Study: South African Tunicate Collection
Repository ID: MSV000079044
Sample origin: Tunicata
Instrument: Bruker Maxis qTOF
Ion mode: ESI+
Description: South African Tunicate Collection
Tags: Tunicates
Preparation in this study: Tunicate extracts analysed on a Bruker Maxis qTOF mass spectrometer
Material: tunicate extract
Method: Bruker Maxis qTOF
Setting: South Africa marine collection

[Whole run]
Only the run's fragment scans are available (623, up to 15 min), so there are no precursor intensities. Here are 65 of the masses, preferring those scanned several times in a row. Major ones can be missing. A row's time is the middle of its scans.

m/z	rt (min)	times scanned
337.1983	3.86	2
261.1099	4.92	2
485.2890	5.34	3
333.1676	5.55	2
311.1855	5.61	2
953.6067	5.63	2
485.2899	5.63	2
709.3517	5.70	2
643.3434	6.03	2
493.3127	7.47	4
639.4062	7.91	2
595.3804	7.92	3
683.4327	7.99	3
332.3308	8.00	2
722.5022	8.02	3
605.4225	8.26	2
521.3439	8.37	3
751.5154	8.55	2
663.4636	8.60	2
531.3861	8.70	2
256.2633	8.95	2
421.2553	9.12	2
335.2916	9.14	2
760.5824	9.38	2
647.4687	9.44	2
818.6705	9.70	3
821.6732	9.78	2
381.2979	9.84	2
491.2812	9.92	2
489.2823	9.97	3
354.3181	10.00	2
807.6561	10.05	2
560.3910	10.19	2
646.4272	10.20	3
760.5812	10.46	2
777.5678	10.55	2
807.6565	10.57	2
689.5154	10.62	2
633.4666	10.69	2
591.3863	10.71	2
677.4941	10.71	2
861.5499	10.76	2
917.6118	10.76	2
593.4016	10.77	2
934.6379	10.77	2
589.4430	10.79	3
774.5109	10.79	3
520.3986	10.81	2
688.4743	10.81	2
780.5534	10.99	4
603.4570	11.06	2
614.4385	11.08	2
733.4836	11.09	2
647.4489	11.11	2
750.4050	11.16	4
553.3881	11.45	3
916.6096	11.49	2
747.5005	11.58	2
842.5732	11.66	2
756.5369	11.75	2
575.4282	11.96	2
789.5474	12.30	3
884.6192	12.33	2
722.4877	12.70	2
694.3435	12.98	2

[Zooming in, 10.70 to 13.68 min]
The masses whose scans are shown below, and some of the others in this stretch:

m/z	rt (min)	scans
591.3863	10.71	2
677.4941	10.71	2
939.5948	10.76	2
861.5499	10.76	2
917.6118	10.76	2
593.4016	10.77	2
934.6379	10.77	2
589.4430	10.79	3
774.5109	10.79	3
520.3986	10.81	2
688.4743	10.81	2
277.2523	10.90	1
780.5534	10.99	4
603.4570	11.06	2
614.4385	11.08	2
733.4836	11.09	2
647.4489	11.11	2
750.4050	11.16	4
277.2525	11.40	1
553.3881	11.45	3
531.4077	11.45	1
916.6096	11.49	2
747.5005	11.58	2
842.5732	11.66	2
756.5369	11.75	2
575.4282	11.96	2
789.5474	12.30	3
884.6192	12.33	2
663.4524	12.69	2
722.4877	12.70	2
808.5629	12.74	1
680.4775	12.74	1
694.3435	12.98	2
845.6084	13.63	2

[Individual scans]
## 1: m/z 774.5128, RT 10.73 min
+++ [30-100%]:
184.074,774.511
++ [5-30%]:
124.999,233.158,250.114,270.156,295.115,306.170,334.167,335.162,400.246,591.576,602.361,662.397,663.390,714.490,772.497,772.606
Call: Ion formula probably C44H73NO8P+. This scan alone may not settle the call.
Annotated peaks:
  774.511 C44H73NO8P+ (precursor)
  714.490 C42H69NO6P+ (C2H4O2 lost)
  602.361 C34H53NO6P+
  335.162 C15H28O6P+
  334.167 C18H24NO5+
  306.170 C17H24NO4+
  184.074 C5H15NO4P+
  124.999 C2H6O4P+

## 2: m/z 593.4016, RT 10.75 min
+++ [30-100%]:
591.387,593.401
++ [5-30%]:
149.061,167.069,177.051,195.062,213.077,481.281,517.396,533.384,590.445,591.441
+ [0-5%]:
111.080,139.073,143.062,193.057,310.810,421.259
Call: Ion formula probably C32H58NaO8+.

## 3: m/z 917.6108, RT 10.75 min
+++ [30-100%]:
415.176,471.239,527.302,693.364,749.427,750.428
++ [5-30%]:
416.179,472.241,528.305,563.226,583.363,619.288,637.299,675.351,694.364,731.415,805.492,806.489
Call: [M+H]+ of C56H84O10; best candidate, uncertain: CC(C)(C)c1cc(CCC(=O)OCC(CO)(COC(=O)CCc2cc(C(C)(C)C)c(O)c(C(C)(C)C)c2)COC(=O)CCc2cc(C(C)(C)C)c(O)c(C(C)(C)C)c2)cc(C(C)(C)C)c1O.
Annotated peaks:
  805.492 C48H69O10+
  749.427 C44H61O10+
  731.415 C44H59O9+
  693.364 C40H53O10+
  675.351 C40H51O9+
  637.299 C36H45O10+
  619.288 C36H43O9+
  583.363 C35H51O7+
  563.226 C32H35O9+
  527.302 C31H43O7+
  471.239 C27H35O7+
  415.176 C23H27O7+
Structure candidates for C56H84O10 [M+H]+, most likely first:
  CC(C)(C)c1cc(CCC(=O)OCC(CO)(COC(=O)CCc2cc(C(C)(C)C)c(O)c(C(C)(C)C)c2)COC(=O)CCc2cc(C(C)(C)C)c(O)c(C(C)(C)C)c2)cc(C(C)(C)C)c1O, p=0.66
  something else, p=0.34

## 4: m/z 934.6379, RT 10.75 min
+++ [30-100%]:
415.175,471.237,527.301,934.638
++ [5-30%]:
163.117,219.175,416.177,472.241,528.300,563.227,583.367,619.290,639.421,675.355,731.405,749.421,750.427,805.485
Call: Elutes with scan 3, and the two masses fit one molecule, C56H84O10, as [M+H]+ there and [M+NH4]+ here. So this ion is probably C56H88NO10+.
Annotated peaks:
  934.638 C56H88NO10+ (precursor)
  805.485 C48H69O10+
  750.427 C43H60NO10+
  749.421 C44H61O10+
  528.300 C30H42NO7+
  527.301 C31H43O7+
  471.237 C27H35O7+
  415.175 C23H27O7+
  219.175 C15H23O+

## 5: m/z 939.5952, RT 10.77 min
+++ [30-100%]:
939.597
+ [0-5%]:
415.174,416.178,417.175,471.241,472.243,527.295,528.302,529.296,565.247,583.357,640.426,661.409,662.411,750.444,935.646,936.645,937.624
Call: Elutes with scan 3, and the two masses fit one molecule, C56H84O10, as [M+H]+ there and [M+Na]+ here. [M+Na]+ of C56H84O10; a weak lead is CC(C)(C)c1cc(CCC(=O)OCC(CO)(COC(=O)CCc2cc(C(C)(C)C)c(O)c(C(C)(C)C)c2)COC(=O)CCc2cc(C(C)(C)C)c(O)c(C(C)(C)C)c2)cc(C(C)(C)C)c1O or something close to it. This scan alone may not settle the call.
Annotated peaks:
  939.597 C56H84NaO10+ (precursor)
  583.357 C33H52NaO7+
  565.247 C32H37O9+
  527.295 C29H44NaO7+
  471.241 C27H35O7+
Structure candidates for C56H84O10 [M+Na]+, most likely first:
  CC(C)(C)c1cc(CCC(=O)OCC(CO)(COC(=O)CCc2cc(C(C)(C)C)c(O)c(C(C)(C)C)c2)COC(=O)CCc2cc(C(C)(C)C)c(O)c(C(C)(C)C)c2)cc(C(C)(C)C)c1O, p=0.31
  COCC(COC(=O)CCc1cc(C(C)C)c(O)c(C(C)(C)C)c1)(COC(=O)CCc1cc(C(C)(C)C)c(O)c(C(C)(C)C)c1)COC(=O)CCc1cc(C(C)(C)C)c(O)c(C(C)(C)C)c1, p=0.05
  something else, p=0.64

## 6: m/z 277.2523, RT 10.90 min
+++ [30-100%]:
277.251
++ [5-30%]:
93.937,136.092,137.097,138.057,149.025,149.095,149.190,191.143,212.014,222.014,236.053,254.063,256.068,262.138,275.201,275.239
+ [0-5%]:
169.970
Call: Ion formula probably C19H33O+.

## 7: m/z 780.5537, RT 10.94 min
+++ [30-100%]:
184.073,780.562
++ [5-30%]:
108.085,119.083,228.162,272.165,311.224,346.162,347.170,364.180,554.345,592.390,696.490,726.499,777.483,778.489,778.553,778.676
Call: phosphatidylcholine; PC 36:5; C44H78NO8P; [M+H]+.
Annotated peaks:
  780.562 C44H79NO8P+ (precursor)
  311.224 C18H31O4+
  184.073 C5H15NO4P+

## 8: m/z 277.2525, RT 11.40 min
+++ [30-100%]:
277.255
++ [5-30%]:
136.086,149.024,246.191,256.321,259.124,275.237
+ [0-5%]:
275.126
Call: Ion formula probably C19H33O+.

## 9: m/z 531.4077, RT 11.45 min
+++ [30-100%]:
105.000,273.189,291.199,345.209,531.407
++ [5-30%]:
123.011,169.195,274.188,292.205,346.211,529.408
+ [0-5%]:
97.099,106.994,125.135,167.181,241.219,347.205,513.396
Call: [M+H]+ of C30H58O5S; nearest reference C(CCCC)C(O)CCCCCCOC(=O)CCSCCC(=O)OCCCCCCCCCCCC, or a close isomer. Branching and double-bond position are not determined by this spectrum. Compound class: Organic acids and derivatives / Carboxylic acids and derivatives.
Annotated peaks:
  531.407 C30H59O5S+ (precursor)
  513.396 C30H57O4S+ (H2O lost)
  345.209 C18H33O4S+
  291.199 C15H31O3S+
  273.189 C15H29O2S+
  169.195 C12H25+
  167.181 C12H23+
  123.011 C3H7O3S+
  105.000 C3H5O2S+

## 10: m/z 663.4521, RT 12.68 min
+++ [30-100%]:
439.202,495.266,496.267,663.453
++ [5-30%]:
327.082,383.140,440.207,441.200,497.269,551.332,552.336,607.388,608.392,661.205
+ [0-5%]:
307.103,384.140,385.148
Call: [M+H]+, C42H63O4P, CC(C)(C)c1ccc(OP(=O)(Oc2ccc(C(C)(C)C)cc2C(C)(C)C)Oc2ccc(C(C)(C)C)cc2C(C)(C)C)c(C(C)(C)C)c1, Tris(2,4-di-tert-butylphenyl)phosphate [level 2]. Belongs to Organic acids and derivatives > Organic phosphoric acids and derivatives.
Annotated peaks:
  663.453 C42H64O4P+ (precursor)
  607.388 C38H56O4P+ (C4H8 lost)
  551.332 C34H48O4P+
  495.266 C30H40O4P+
  439.202 C26H32O4P+
  383.140 C22H24O4P+

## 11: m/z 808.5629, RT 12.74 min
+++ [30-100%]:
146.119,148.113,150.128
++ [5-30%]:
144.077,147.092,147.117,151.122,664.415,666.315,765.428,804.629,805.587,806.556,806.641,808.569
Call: By mass alone: 150.128 C10H16N+, 148.113 C10H14N+, 147.117 C11H15+, 146.119 C7H16NO2+.

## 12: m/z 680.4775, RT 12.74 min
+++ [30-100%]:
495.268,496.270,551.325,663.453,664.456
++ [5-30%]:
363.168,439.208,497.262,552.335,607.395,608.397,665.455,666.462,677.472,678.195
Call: Comes out with scan 10, and together they fit one molecule, C42H63O4P, as [M+H]+ there and [M+NH4]+ here. The ion is then C42H67NO4P+.
Annotated peaks:
  664.456 C41H63NO4P+ (CH4 lost)
  663.453 C42H64O4P+ (NH3 lost)
  607.395 C38H56O4P+ (C4H11N lost)
  495.268 C30H40O4P+

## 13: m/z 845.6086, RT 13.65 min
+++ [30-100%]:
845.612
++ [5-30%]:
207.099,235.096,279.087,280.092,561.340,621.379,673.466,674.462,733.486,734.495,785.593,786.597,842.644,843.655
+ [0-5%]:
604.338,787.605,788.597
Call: Mass differences fit C2H4O2 to 785.593.

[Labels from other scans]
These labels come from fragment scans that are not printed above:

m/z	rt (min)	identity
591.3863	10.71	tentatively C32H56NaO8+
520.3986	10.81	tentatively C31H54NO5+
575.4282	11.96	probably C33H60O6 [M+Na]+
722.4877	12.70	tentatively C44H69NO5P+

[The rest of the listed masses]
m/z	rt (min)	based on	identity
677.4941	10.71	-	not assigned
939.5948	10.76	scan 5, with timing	probably [M+Na]+ of the molecule that gives 917.6118 (C56H84O10), usually a lab contaminant
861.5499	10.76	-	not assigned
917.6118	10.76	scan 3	tentatively CC(C)(C)c1cc(CCC(=O)OCC(CO)(COC(=O)CCc2cc(C(C)(C)C)c(O)c(C(C)(C)C)c2)COC(=O)CCc2cc(C(C)(C)C)c(O)c(C(C)(C)C)c2)cc(C(C)(C)C)c1O, C56H84O10 [M+H]+, usually a lab contaminant
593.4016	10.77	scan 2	tentatively C32H58NaO8+
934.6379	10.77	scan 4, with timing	probably [M+NH4]+ of the molecule that gives 917.6118 (C56H84O10), usually a lab contaminant
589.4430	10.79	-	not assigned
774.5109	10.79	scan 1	tentatively C44H73NO8P+
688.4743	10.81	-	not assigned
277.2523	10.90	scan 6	tentatively C19H33O+
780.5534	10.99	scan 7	PC 36:5, C44H78NO8P [M+H]+
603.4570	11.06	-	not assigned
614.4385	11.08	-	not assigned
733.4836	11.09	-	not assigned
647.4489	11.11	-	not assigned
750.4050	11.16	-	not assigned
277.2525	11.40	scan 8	tentatively C19H33O+
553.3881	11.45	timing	probably [M+Na]+ of the molecule that gives 531.4077 (tentatively CCCCCCCCCCCCOC(=O)CCSCCC(=O)OCCCCCCC(O)CCCCC or an isomer), usually a lab contaminant
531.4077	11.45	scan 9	tentatively CCCCCCCCCCCCOC(=O)CCSCCC(=O)OCCCCCCC(O)CCCCC or an isomer, C30H58O5S [M+H]+, usually a lab contaminant
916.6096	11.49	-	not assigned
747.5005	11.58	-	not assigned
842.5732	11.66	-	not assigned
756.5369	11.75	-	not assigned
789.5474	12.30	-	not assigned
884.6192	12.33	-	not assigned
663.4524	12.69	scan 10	putatively Tris(2,4-di-tert-butylphenyl)phosphate, C42H63O4P [M+H]+, usually a lab contaminant
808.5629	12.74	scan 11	not assigned
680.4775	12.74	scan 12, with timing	probably [M+NH4]+ of the molecule that gives 663.4524 (putatively Tris(2,4-di-tert-butylphenyl)phosphate), usually a lab contaminant
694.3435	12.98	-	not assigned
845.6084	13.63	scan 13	not assigned

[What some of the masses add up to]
- At 10.76 min, 3 masses probably come from one molecule, tentatively CC(C)(C)c1cc(CCC(=O)OCC(CO)(COC(=O)CCc2cc(C(C)(C)C)c(O)c(C(C)(C)C)c2)COC(=O)CCc2cc(C(C)(C)C)c(O)c(C(C)(C)C)c2)cc(C(C)(C)C)c1O (C56H84O10), usually a lab contaminant: 917.6118 [M+H]+, 939.5948 [M+Na]+ and 934.6379 [M+NH4]+.
- At 11.45 min, 2 masses probably come from one molecule, tentatively CCCCCCCCCCCCOC(=O)CCSCCC(=O)OCCCCCCC(O)CCCCC or an isomer (C30H58O5S), usually a lab contaminant: 531.4077 [M+H]+ and 553.3881 [M+Na]+.
- At 12.69 min, 2 masses probably come from one molecule, putatively Tris(2,4-di-tert-butylphenyl)phosphate (C42H63O4P), usually a lab contaminant: 663.4524 [M+H]+ and 680.4775 [M+NH4]+.